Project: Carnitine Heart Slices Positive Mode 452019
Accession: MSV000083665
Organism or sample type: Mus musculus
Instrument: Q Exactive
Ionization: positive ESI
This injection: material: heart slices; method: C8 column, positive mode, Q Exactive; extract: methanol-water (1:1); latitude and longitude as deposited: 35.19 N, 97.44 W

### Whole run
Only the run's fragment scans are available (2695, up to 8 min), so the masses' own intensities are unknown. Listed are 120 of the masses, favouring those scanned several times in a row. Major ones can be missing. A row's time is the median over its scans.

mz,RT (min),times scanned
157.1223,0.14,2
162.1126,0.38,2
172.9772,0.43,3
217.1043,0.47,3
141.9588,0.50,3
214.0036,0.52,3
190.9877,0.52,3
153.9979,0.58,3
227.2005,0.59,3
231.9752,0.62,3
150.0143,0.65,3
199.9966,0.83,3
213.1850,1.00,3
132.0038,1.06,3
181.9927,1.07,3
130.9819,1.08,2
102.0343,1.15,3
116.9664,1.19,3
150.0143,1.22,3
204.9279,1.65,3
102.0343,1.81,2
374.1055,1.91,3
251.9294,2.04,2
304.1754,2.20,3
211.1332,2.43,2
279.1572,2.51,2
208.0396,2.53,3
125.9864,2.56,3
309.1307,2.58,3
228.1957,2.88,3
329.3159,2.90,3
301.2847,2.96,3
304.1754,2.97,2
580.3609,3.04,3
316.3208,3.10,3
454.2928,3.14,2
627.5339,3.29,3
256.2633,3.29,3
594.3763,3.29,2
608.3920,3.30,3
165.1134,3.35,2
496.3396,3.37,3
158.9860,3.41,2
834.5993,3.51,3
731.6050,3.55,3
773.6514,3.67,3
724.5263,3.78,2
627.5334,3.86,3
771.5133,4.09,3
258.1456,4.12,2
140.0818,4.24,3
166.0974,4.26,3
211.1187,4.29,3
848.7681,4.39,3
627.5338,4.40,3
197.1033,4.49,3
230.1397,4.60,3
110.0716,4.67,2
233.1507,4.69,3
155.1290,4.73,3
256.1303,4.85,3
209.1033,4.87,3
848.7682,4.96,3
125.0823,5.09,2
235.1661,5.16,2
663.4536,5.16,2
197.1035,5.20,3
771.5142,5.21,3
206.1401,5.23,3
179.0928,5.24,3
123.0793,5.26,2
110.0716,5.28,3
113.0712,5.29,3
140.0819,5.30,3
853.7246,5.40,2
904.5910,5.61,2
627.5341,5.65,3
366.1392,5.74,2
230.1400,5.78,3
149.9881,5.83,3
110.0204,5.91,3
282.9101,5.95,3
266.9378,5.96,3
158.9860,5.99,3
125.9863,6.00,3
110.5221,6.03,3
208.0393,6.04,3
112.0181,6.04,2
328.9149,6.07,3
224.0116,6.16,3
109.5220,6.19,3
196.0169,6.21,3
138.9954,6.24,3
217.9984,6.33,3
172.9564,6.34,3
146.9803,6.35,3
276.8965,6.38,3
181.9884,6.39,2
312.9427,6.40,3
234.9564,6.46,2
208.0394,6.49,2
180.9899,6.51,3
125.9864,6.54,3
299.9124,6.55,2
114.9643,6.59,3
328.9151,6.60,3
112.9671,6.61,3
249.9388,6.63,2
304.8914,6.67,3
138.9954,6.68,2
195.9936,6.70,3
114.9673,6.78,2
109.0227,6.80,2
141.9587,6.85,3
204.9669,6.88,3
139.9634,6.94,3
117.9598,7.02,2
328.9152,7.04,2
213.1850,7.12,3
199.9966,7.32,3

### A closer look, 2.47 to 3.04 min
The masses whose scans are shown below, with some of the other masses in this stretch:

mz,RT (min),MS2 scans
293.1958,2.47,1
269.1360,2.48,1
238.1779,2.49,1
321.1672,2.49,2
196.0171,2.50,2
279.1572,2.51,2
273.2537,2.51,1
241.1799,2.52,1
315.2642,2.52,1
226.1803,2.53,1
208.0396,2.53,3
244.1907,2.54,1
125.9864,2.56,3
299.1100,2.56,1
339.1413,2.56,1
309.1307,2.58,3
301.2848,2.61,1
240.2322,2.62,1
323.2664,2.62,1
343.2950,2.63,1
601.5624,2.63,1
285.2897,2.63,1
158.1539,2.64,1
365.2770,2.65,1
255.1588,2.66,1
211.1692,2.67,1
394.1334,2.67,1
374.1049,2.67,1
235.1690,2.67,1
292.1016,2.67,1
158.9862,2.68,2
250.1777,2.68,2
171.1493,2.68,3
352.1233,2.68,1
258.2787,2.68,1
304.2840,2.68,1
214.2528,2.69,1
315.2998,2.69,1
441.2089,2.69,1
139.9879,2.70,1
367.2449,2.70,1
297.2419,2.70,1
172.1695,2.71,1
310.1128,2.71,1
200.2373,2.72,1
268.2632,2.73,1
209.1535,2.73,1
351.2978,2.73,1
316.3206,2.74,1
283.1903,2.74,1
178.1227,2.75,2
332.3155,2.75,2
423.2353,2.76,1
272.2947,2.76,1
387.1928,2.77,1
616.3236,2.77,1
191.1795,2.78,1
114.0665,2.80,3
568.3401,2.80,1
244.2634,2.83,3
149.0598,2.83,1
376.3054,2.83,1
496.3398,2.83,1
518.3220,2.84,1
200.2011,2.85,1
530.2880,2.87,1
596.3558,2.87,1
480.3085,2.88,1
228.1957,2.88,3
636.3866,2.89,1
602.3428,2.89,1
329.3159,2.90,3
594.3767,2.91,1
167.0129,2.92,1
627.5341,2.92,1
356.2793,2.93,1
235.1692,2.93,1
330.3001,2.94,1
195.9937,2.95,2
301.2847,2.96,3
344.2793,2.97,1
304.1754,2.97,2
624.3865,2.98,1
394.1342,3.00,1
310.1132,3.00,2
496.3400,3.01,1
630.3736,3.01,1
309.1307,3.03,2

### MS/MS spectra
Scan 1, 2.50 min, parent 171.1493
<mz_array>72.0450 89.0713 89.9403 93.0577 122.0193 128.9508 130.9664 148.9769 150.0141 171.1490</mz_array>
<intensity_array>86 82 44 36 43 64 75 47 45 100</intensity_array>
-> Ion formula C9H19N2O+; adduct and structure open. A better scan would help confirm this.

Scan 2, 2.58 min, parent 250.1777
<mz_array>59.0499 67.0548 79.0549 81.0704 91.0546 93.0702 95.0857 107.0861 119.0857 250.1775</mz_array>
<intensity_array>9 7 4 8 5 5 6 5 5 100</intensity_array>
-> Ion formula C13H25NNaO2+; adduct and structure open. This ion alone may not settle the call.
Assigned peaks:
  250.1775 C13H25NNaO2+ (precursor)
  119.0857 C9H11+
  107.0861 C8H11+
  95.0857 C7H11+
  93.0702 C7H9+
  91.0546 C7H7+
  81.0704 C6H9+
  79.0549 C6H7+
  67.0548 C5H7+
  59.0499 C3H7O+

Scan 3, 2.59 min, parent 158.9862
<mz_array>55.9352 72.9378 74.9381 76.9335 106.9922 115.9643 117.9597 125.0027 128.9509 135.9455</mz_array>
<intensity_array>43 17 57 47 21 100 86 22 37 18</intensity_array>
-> Reads as inorganic or metal-containing ion.

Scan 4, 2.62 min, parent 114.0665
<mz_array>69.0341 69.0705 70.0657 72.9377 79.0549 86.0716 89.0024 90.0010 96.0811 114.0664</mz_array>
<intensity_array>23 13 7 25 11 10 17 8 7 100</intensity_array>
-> C4H8N3O+; most likely C4H7N3O as [M+H]+. No structure assigned.

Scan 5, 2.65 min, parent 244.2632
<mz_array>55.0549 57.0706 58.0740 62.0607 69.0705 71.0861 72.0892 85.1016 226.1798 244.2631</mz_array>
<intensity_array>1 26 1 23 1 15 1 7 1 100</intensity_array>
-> Ion formula C15H34NO+; adduct and structure open.
Assigned peaks:
  244.2631 C15H34NO+ (precursor)
  85.1016 C6H13+
  71.0861 C5H11+
  62.0607 C2H8NO+
  57.0706 C4H9+

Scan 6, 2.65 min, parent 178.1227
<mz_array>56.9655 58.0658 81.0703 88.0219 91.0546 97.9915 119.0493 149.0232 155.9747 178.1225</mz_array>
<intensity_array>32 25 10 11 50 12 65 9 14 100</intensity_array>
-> C11H16NO+; most likely C11H15NO as [M+H]+. No structure assigned.
Assigned peaks:
  178.1225 C11H16NO+ (precursor)
  119.0493 C8H7O+ loss of C3H9N
  91.0546 C7H7+ loss of C4H9NO
  81.0703 C6H9+ loss of C5H7NO
  58.0658 C3H8N+

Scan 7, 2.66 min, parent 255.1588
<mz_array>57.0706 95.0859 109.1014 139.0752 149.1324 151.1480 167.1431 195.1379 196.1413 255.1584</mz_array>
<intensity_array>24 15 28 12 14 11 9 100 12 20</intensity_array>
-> Ion formula C14H23O4+; adduct and structure open.
Assigned peaks:
  255.1584 C14H23O4+ (precursor)
  195.1379 C12H19O2+ loss of C2H4O2
  167.1431 C11H19O+ loss of C3H4O3
  151.1480 C11H19+
  149.1324 C11H17+
  139.0752 C8H11O2+
  109.1014 C8H13+
  95.0859 C7H11+
  57.0706 C4H9+

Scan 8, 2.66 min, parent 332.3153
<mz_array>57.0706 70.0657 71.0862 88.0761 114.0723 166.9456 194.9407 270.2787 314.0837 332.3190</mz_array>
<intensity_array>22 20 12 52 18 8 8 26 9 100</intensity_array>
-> By mass alone: 88.0761 C4H10NO+, 71.0862 C5H11+, 70.0657 C4H8N+, 57.0706 C4H9+. Often a marker: 70.0657 (proline immonium); isomers are possible. Ranked ion formulas (unconfirmed): C19H42NO3+ 0.50. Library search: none. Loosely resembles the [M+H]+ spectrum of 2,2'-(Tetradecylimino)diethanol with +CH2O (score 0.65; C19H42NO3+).

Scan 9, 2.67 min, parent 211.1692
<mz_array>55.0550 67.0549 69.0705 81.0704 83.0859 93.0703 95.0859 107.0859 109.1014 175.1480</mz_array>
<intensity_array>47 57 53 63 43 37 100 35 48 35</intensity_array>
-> Neutral losses: 2 H2O to 175.1480. By mass alone: 109.1014 C8H13+, 107.0859 C8H11+, 95.0859 C7H11+, 93.0703 C7H9+, 83.0859 C6H11+, 81.0704 C6H9+, 69.0705 C5H9+, 67.0549 C5H7+, 55.0550 C4H7+. Formula: undetermined. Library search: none.

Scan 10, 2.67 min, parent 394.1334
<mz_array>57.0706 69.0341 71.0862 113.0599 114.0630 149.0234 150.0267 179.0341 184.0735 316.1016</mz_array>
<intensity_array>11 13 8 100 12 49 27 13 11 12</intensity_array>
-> Best ion formula, uncertain: C15H24NO11+.
Assigned peaks:
  179.0341 C9H7O4+
  149.0234 C8H5O3+
  113.0599 C6H9O2+
  71.0862 C5H11+
  69.0341 C4H5O+
  57.0706 C4H9+

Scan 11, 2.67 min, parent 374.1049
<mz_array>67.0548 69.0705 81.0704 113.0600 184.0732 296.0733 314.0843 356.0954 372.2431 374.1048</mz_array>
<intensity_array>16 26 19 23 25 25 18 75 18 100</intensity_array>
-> Neutral losses: H2O to 356.0954, C2H4O2 to 314.0843. Ranked ion formulas (unconfirmed): C13H21NNaO10+ 0.57; C19H20NO5S+ 0.34. The first would be C13H21NO10 as [M+Na]+. If C13H21NNaO10+: fragments: 356.0954 C13H19NNaO9+, 314.0843 C11H17NNaO8+, 113.0600 C6H9O2+, 81.0704 C6H9+, 69.0705 C5H9+, 67.0548 C5H7+. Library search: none.

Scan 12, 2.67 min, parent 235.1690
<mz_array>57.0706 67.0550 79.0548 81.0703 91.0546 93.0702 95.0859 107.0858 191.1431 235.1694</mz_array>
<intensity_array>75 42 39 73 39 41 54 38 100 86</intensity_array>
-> C15H23O2+; most likely C15H22O2 as [M+H]+. No structure assigned.
Candidates for C15H22O2 [M+H]+, with the chance of each:
  Polygodial, CC1(C)CCCC2(C)C(C=O)C(C=O)=CCC12 (14%)
  trideca-1,3,5,7-tetraenyl acetate, CCCCCC=CC=CC=CC=COC(C)=O (3%)
  not listed (83%)
Assigned peaks:
  235.1694 C15H23O2+ (precursor)
  191.1431 C13H19O+ loss of C2H4O
  107.0858 C8H11+
  95.0859 C7H11+
  93.0702 C7H9+
  91.0546 C7H7+
  81.0703 C6H9+
  79.0548 C6H7+
  67.0550 C5H7+
  57.0706 C4H9+

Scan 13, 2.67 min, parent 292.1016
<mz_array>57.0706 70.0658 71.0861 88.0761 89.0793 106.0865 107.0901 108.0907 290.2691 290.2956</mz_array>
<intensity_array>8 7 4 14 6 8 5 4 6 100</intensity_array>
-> Ion formula C11H18NO8+; adduct and structure open. A better scan would help confirm this. Much of the strong signal is not assigned to this ion.

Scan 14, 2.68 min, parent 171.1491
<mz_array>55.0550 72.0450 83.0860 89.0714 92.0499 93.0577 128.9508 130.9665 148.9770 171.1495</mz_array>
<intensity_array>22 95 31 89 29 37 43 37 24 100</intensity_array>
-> C9H19N2O+; most likely C9H18N2O as [M+H]+. No structure assigned.
Assigned peaks:
  171.1495 C9H19N2O+ (precursor)
  93.0577 C6H7N+•
  92.0499 C6H6N+
  89.0714 C3H9N2O+ loss of C6H10
  83.0860 C6H11+ loss of C3H8N2O
  72.0450 C3H6NO+ loss of C6H13N
  55.0550 C4H7+

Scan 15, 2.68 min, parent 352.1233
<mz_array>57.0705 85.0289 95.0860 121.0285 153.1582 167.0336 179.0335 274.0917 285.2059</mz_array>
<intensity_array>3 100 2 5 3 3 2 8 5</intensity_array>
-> Best ion formula, uncertain: C13H22NO10+.
Assigned peaks:
  274.0917 C11H16NO7+ loss of C2H6O3
  121.0285 C7H5O2+
  85.0289 C4H5O2+

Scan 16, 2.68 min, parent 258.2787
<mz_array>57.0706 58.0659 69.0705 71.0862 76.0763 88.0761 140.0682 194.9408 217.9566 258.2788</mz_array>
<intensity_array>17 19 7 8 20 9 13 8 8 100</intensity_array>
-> Best ion formula, uncertain: C16H36NO+.
Assigned peaks:
  258.2788 C16H36NO+ (precursor)
  88.0761 C4H10NO+
  76.0763 C3H10NO+
  71.0862 C5H11+
  69.0705 C5H9+
  58.0659 C3H8N+
  57.0706 C4H9+

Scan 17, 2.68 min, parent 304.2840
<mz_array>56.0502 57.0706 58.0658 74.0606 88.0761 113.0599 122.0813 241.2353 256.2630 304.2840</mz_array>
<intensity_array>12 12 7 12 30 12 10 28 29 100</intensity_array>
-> Ion formula C17H38NO3+; adduct and structure open. Class: Organonitrogen compounds.
Candidates for C17H37NO3 [M+H]+, with the chance of each:
  N,N-bis(2-hydroxyethyl)tridecan-1-amine oxide, CCCCCCCCCCCCC[N+]([O-])(CCO)CCO (54%)
  not listed (46%)
Assigned peaks:
  304.2840 C17H38NO3+ (precursor)
  256.2630 C16H34NO+ loss of CH4O2
  122.0813 C4H12NO3+
  113.0599 C6H9O2+
  88.0761 C4H10NO+
  74.0606 C3H8NO+
  58.0658 C3H8N+
  57.0706 C4H9+
  56.0502 C3H6N+

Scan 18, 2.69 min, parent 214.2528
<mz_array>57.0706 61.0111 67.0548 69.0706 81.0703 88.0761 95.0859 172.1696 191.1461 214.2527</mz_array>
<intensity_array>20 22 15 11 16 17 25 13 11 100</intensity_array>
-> C14H32N+; most likely C14H28 as [M+NH4]+. No structure assigned.

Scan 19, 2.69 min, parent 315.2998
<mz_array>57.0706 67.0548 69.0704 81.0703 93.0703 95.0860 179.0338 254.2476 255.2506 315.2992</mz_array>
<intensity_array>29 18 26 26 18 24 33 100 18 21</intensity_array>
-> By mass alone: 95.0860 C7H11+, 93.0703 C7H9+, 81.0703 C6H9+, 69.0704 C5H9+, 67.0548 C5H7+, 57.0706 C4H9+. Formula: undetermined. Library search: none.

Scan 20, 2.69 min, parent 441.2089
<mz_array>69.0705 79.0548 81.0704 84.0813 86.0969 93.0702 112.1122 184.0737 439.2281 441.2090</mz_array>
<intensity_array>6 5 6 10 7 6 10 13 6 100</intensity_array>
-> By mass alone: 112.1122 C7H14N+, 93.0702 C7H9+, 86.0969 C5H12N+, 84.0813 C5H10N+, 81.0704 C6H9+, 79.0548 C6H7+, 69.0705 C5H9+. Often a marker: 84.0813 (lysine or pipecolate immonium); isomers are possible. Formula: undetermined. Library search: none.

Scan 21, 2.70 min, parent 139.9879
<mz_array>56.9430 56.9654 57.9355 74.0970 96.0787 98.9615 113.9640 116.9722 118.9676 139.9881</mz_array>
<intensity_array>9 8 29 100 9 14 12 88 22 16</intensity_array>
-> Reads as inorganic or metal-containing ion.

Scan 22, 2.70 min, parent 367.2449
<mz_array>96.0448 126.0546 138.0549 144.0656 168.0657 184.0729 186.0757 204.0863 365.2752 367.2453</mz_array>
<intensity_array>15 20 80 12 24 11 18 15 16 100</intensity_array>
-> By mass alone: 144.0656 C6H10NO3+, 96.0448 C5H6NO+. Formula: undetermined. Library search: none.

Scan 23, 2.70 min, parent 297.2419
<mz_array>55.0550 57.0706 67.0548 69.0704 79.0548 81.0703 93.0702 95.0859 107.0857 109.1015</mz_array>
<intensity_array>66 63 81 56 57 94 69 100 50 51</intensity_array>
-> C18H33O3+; most likely C18H32O3 as [M+H]+. No structure assigned.
Assigned peaks:
  109.1015 C8H13+
  107.0857 C8H11+
  95.0859 C7H11+
  93.0702 C7H9+
  81.0703 C6H9+
  79.0548 C6H7+
  69.0704 C5H9+
  67.0548 C5H7+
  57.0706 C4H9+
  55.0550 C4H7+

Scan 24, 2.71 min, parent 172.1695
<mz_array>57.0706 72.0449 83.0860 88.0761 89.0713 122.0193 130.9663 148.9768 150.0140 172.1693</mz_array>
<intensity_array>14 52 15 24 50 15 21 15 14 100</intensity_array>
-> C10H22NO+; most likely C10H21NO as [M+H]+. No structure assigned.

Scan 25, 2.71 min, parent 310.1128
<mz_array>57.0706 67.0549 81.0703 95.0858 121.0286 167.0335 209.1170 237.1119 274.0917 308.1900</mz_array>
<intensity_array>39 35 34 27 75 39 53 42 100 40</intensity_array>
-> C11H20NO9+; most likely C11H19NO9 as [M+H]+. No structure assigned.
Candidates for C11H19NO9 [M+H]+, with the chance of each:
  N-acetylneuraminate, CC(=O)NC1C(O)CC(O)(C(=O)O)OC1C(O)C(O)CO (9%)
  Aceneuramic acid, CC(=O)NC(C(O)CC(=O)C(=O)O)C(O)C(O)C(O)CO (5%)
  CC(=O)NC1C(O)CC2(OC1C(O)C(O)CO)OC2(O)O (4%)
  not listed (82%)
Assigned peaks:
  274.0917 C11H16NO7+ loss of 2 H2O
  167.0335 C8H7O4+
  121.0286 C7H5O2+
  95.0858 C7H11+
  81.0703 C6H9+
  67.0549 C5H7+
  57.0706 C4H9+

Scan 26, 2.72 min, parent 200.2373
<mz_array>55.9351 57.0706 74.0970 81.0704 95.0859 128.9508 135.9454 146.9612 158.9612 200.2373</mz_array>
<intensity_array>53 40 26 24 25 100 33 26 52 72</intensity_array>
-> Ion formula C13H30N+; adduct and structure open. A better scan would help confirm this. Much of the strong signal is not assigned to this ion.

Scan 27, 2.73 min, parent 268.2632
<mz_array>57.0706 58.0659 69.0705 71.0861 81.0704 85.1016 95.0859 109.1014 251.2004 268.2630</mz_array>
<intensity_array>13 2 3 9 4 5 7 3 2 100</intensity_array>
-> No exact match. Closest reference: stearic acid, CCCCCCCCCCCCCCCCCC(=O)O ([M+H-H2O]+ 267.2682), shifted by +0.9952 (+N -CH). 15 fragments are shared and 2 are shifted. That gives C17H34NO+. Treat the relationship as a lead only.
Assigned peaks:
  268.2630 C17H34NO+ (precursor)
  109.1014 C8H13+
  95.0859 C7H11+
  85.1016 C6H13+
  81.0704 C6H9+
  71.0861 C5H11+
  69.0705 C5H9+
  58.0659 C3H8N+
  57.0706 C4H9+

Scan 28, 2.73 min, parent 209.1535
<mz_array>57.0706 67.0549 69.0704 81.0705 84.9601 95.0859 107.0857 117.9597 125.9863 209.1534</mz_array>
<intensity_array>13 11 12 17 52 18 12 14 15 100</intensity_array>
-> Ion formula C13H21O2+; adduct and structure open.
Assigned peaks:
  209.1534 C13H21O2+ (precursor)
  107.0857 C8H11+
  95.0859 C7H11+
  81.0705 C6H9+
  69.0704 C5H9+
  67.0549 C5H7+
  57.0706 C4H9+

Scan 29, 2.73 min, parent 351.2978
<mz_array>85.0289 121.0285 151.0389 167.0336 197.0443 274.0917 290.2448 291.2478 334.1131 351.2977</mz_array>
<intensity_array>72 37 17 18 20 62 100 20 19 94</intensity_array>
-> Ion formula C19H40N2NaO2+; adduct and structure open. This ion alone may not settle the call.

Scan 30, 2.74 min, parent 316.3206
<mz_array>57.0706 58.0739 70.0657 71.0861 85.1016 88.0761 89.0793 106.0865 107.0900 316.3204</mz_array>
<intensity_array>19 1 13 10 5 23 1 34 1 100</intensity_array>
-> Ion formula C19H42NO2+; adduct and structure open.
Assigned peaks:
  316.3204 C19H42NO2+ (precursor)
  85.1016 C6H13+
  71.0861 C5H11+
  57.0706 C4H9+

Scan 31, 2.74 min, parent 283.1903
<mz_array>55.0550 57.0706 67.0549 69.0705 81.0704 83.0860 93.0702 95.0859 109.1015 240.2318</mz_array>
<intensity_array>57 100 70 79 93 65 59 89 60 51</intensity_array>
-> Ion formula C16H27O4+; adduct and structure open.
Assigned peaks:
  109.1015 C8H13+
  95.0859 C7H11+
  93.0702 C7H9+
  83.0860 C6H11+
  81.0704 C6H9+
  69.0705 C5H9+
  67.0549 C5H7+
  57.0706 C4H9+
  55.0550 C4H7+

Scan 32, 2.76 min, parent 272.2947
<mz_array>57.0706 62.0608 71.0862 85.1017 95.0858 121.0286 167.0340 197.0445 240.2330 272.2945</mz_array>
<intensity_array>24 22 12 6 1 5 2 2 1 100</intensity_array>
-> C17H38NO+; most likely C17H37NO as [M+H]+. No structure assigned.
Assigned peaks:
  272.2945 C17H38NO+ (precursor)
  95.0858 C7H11+
  85.1017 C6H13+
  71.0862 C5H11+
  62.0608 C2H8NO+
  57.0706 C4H9+

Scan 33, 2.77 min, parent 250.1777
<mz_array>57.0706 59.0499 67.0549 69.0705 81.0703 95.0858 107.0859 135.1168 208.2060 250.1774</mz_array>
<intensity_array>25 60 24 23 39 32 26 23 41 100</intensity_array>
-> Ion formula C13H25NNaO2+; adduct and structure open. This ion alone may not settle the call.
Assigned peaks:
  250.1774 C13H25NNaO2+ (precursor)
  135.1168 C10H15+
  107.0859 C8H11+
  95.0858 C7H11+
  81.0703 C6H9+
  69.0705 C5H9+
  67.0549 C5H7+
  59.0499 C3H7O+
  57.0706 C4H9+

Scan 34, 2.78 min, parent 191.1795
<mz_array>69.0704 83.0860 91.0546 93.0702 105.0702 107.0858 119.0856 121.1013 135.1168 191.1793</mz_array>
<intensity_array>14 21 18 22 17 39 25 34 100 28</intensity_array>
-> Ion formula C14H23+; adduct and structure open.
Assigned peaks:
  191.1793 C14H23+ (precursor)
  135.1168 C10H15+ loss of C4H8
  121.1013 C9H13+ loss of C5H10
  119.0856 C9H11+ loss of C5H12
  107.0858 C8H11+ loss of C6H12
  105.0702 C8H9+ loss of C6H14
  93.0702 C7H9+ loss of C7H14
  91.0546 C7H7+
  83.0860 C6H11+
  69.0704 C5H9+

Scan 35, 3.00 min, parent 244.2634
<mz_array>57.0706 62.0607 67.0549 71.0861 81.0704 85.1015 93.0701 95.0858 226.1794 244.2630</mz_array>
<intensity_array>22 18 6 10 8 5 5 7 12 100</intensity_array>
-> C15H34NO+; most likely C15H33NO as [M+H]+. No structure assigned.
Candidates for C15H33NO [M+H]+, with the chance of each:
  2-(tridecan-2-ylamino)ethanol, CCCCCCCCCCCC(C)NCCO (22%)
  not listed (78%)
Assigned peaks:
  244.2630 C15H34NO+ (precursor)
  95.0858 C7H11+
  85.1015 C6H13+
  81.0704 C6H9+
  71.0861 C5H11+
  67.0549 C5H7+
  62.0607 C2H8NO+
  57.0706 C4H9+

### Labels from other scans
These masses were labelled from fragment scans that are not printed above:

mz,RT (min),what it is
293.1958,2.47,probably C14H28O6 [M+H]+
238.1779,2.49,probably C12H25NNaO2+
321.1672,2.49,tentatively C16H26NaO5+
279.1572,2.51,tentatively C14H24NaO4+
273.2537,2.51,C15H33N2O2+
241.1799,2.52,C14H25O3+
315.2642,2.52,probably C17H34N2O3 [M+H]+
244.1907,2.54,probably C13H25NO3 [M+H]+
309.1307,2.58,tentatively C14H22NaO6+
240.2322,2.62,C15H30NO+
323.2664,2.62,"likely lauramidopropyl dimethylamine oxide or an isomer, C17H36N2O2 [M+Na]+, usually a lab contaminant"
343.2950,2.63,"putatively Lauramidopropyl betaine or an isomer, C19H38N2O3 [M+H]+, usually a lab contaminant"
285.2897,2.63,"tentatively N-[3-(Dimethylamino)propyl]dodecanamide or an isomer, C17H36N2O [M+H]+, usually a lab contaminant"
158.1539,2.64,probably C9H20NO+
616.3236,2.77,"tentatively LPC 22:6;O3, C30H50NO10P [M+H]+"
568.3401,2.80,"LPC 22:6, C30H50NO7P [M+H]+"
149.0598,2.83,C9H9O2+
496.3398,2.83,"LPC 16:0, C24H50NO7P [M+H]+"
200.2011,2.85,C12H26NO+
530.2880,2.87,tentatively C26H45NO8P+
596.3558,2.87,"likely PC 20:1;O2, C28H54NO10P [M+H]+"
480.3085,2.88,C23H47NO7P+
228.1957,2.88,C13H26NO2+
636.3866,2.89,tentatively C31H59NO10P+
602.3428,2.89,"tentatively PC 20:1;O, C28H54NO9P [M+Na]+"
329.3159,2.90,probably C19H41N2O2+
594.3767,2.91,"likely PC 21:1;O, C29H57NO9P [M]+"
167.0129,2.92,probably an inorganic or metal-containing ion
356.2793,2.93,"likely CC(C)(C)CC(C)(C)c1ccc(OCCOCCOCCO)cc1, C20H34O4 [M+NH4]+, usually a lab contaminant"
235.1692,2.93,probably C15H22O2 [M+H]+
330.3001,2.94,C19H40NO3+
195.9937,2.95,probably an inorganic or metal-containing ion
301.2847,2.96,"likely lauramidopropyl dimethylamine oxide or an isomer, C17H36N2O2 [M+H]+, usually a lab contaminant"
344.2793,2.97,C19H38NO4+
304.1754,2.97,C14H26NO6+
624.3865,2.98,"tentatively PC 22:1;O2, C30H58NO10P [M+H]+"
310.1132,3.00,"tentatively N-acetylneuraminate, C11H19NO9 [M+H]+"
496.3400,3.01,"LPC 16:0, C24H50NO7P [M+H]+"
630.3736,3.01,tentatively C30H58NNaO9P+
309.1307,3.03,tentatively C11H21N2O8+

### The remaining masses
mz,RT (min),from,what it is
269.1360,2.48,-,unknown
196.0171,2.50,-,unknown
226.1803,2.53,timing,probably [M+H-H2O]+ of the molecule that gives 244.1907 (C13H25NO3)
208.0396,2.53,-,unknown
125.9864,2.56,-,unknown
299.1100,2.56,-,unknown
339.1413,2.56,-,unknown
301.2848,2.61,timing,"probably [M+H]+ of the molecule that gives 323.2664 (likely lauramidopropyl dimethylamine oxide or an isomer), usually a lab contaminant"
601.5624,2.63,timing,"probably [2M+H]+ of the molecule that gives 323.2664 (likely lauramidopropyl dimethylamine oxide or an isomer), usually a lab contaminant"
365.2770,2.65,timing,"probably [M+Na]+ of the molecule that gives 343.2950 (putatively Lauramidopropyl betaine or an isomer), usually a lab contaminant"
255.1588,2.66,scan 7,C14H23O4+
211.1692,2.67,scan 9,unknown
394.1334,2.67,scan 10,tentatively C15H24NO11+
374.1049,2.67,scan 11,unknown
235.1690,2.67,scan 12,probably C15H22O2 [M+H]+
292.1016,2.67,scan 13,probably C11H18NO8+ (the spectrum may be mixed)
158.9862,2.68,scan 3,probably an inorganic or metal-containing ion
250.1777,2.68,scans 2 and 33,probably C13H25NNaO2+
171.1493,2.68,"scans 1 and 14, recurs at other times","probably C9H18N2O [M+H]+ (perhaps background, or a peak's tail)"
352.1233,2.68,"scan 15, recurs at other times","tentatively C13H22NO10+ (perhaps background, or a peak's tail)"
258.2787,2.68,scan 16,tentatively C16H36NO+
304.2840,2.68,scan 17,C17H38NO3+
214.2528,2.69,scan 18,probably C14H28 [M+NH4]+
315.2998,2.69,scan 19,unknown
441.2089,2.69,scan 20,unknown
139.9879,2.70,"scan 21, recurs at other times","probably an inorganic or metal-containing ion (perhaps background, or a peak's tail)"
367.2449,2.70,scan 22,unknown
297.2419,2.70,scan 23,probably C18H32O3 [M+H]+
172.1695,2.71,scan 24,probably C10H21NO [M+H]+
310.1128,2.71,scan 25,probably C11H19NO9 [M+H]+
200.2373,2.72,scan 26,probably C13H30N+ (the spectrum may be mixed)
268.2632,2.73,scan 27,C17H34NO+
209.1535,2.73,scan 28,C13H21O2+
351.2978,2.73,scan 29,probably C19H40N2NaO2+
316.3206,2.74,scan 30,C19H42NO2+
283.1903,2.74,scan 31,C16H27O4+
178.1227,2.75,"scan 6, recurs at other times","probably C11H15NO [M+H]+ (perhaps background, or a peak's tail)"
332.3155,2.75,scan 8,unknown
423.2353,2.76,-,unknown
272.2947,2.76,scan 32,probably C17H37NO [M+H]+
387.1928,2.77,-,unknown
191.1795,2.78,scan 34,C14H23+
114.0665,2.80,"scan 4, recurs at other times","probably C4H7N3O [M+H]+ (perhaps background, or a peak's tail)"
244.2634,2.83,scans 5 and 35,probably C15H33NO [M+H]+
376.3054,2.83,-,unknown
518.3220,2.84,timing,probably [M+Na]+ of the molecule that gives 496.3398 (LPC 16:0)
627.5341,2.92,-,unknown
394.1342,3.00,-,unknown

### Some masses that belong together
- At 2.54 min, 2 masses probably come from one molecule, C13H25NO3: 244.1907 [M+H]+ and 226.1803 [M+H-H2O]+.
- At 2.62 min, 3 masses probably come from one molecule, likely lauramidopropyl dimethylamine oxide or an isomer (C17H36N2O2), usually a lab contaminant: 323.2664 [M+Na]+, 301.2848 [M+H]+ and 601.5624 [2M+H]+.
- At 2.63 min, 2 masses probably come from one molecule, putatively Lauramidopropyl betaine or an isomer (C19H38N2O3), usually a lab contaminant: 343.2950 [M+H]+ and 365.2770 [M+Na]+.
- At 2.83 min, 2 masses probably come from one molecule, LPC 16:0 (C24H50NO7P): 496.3398 [M+H]+ and 518.3220 [M+Na]+.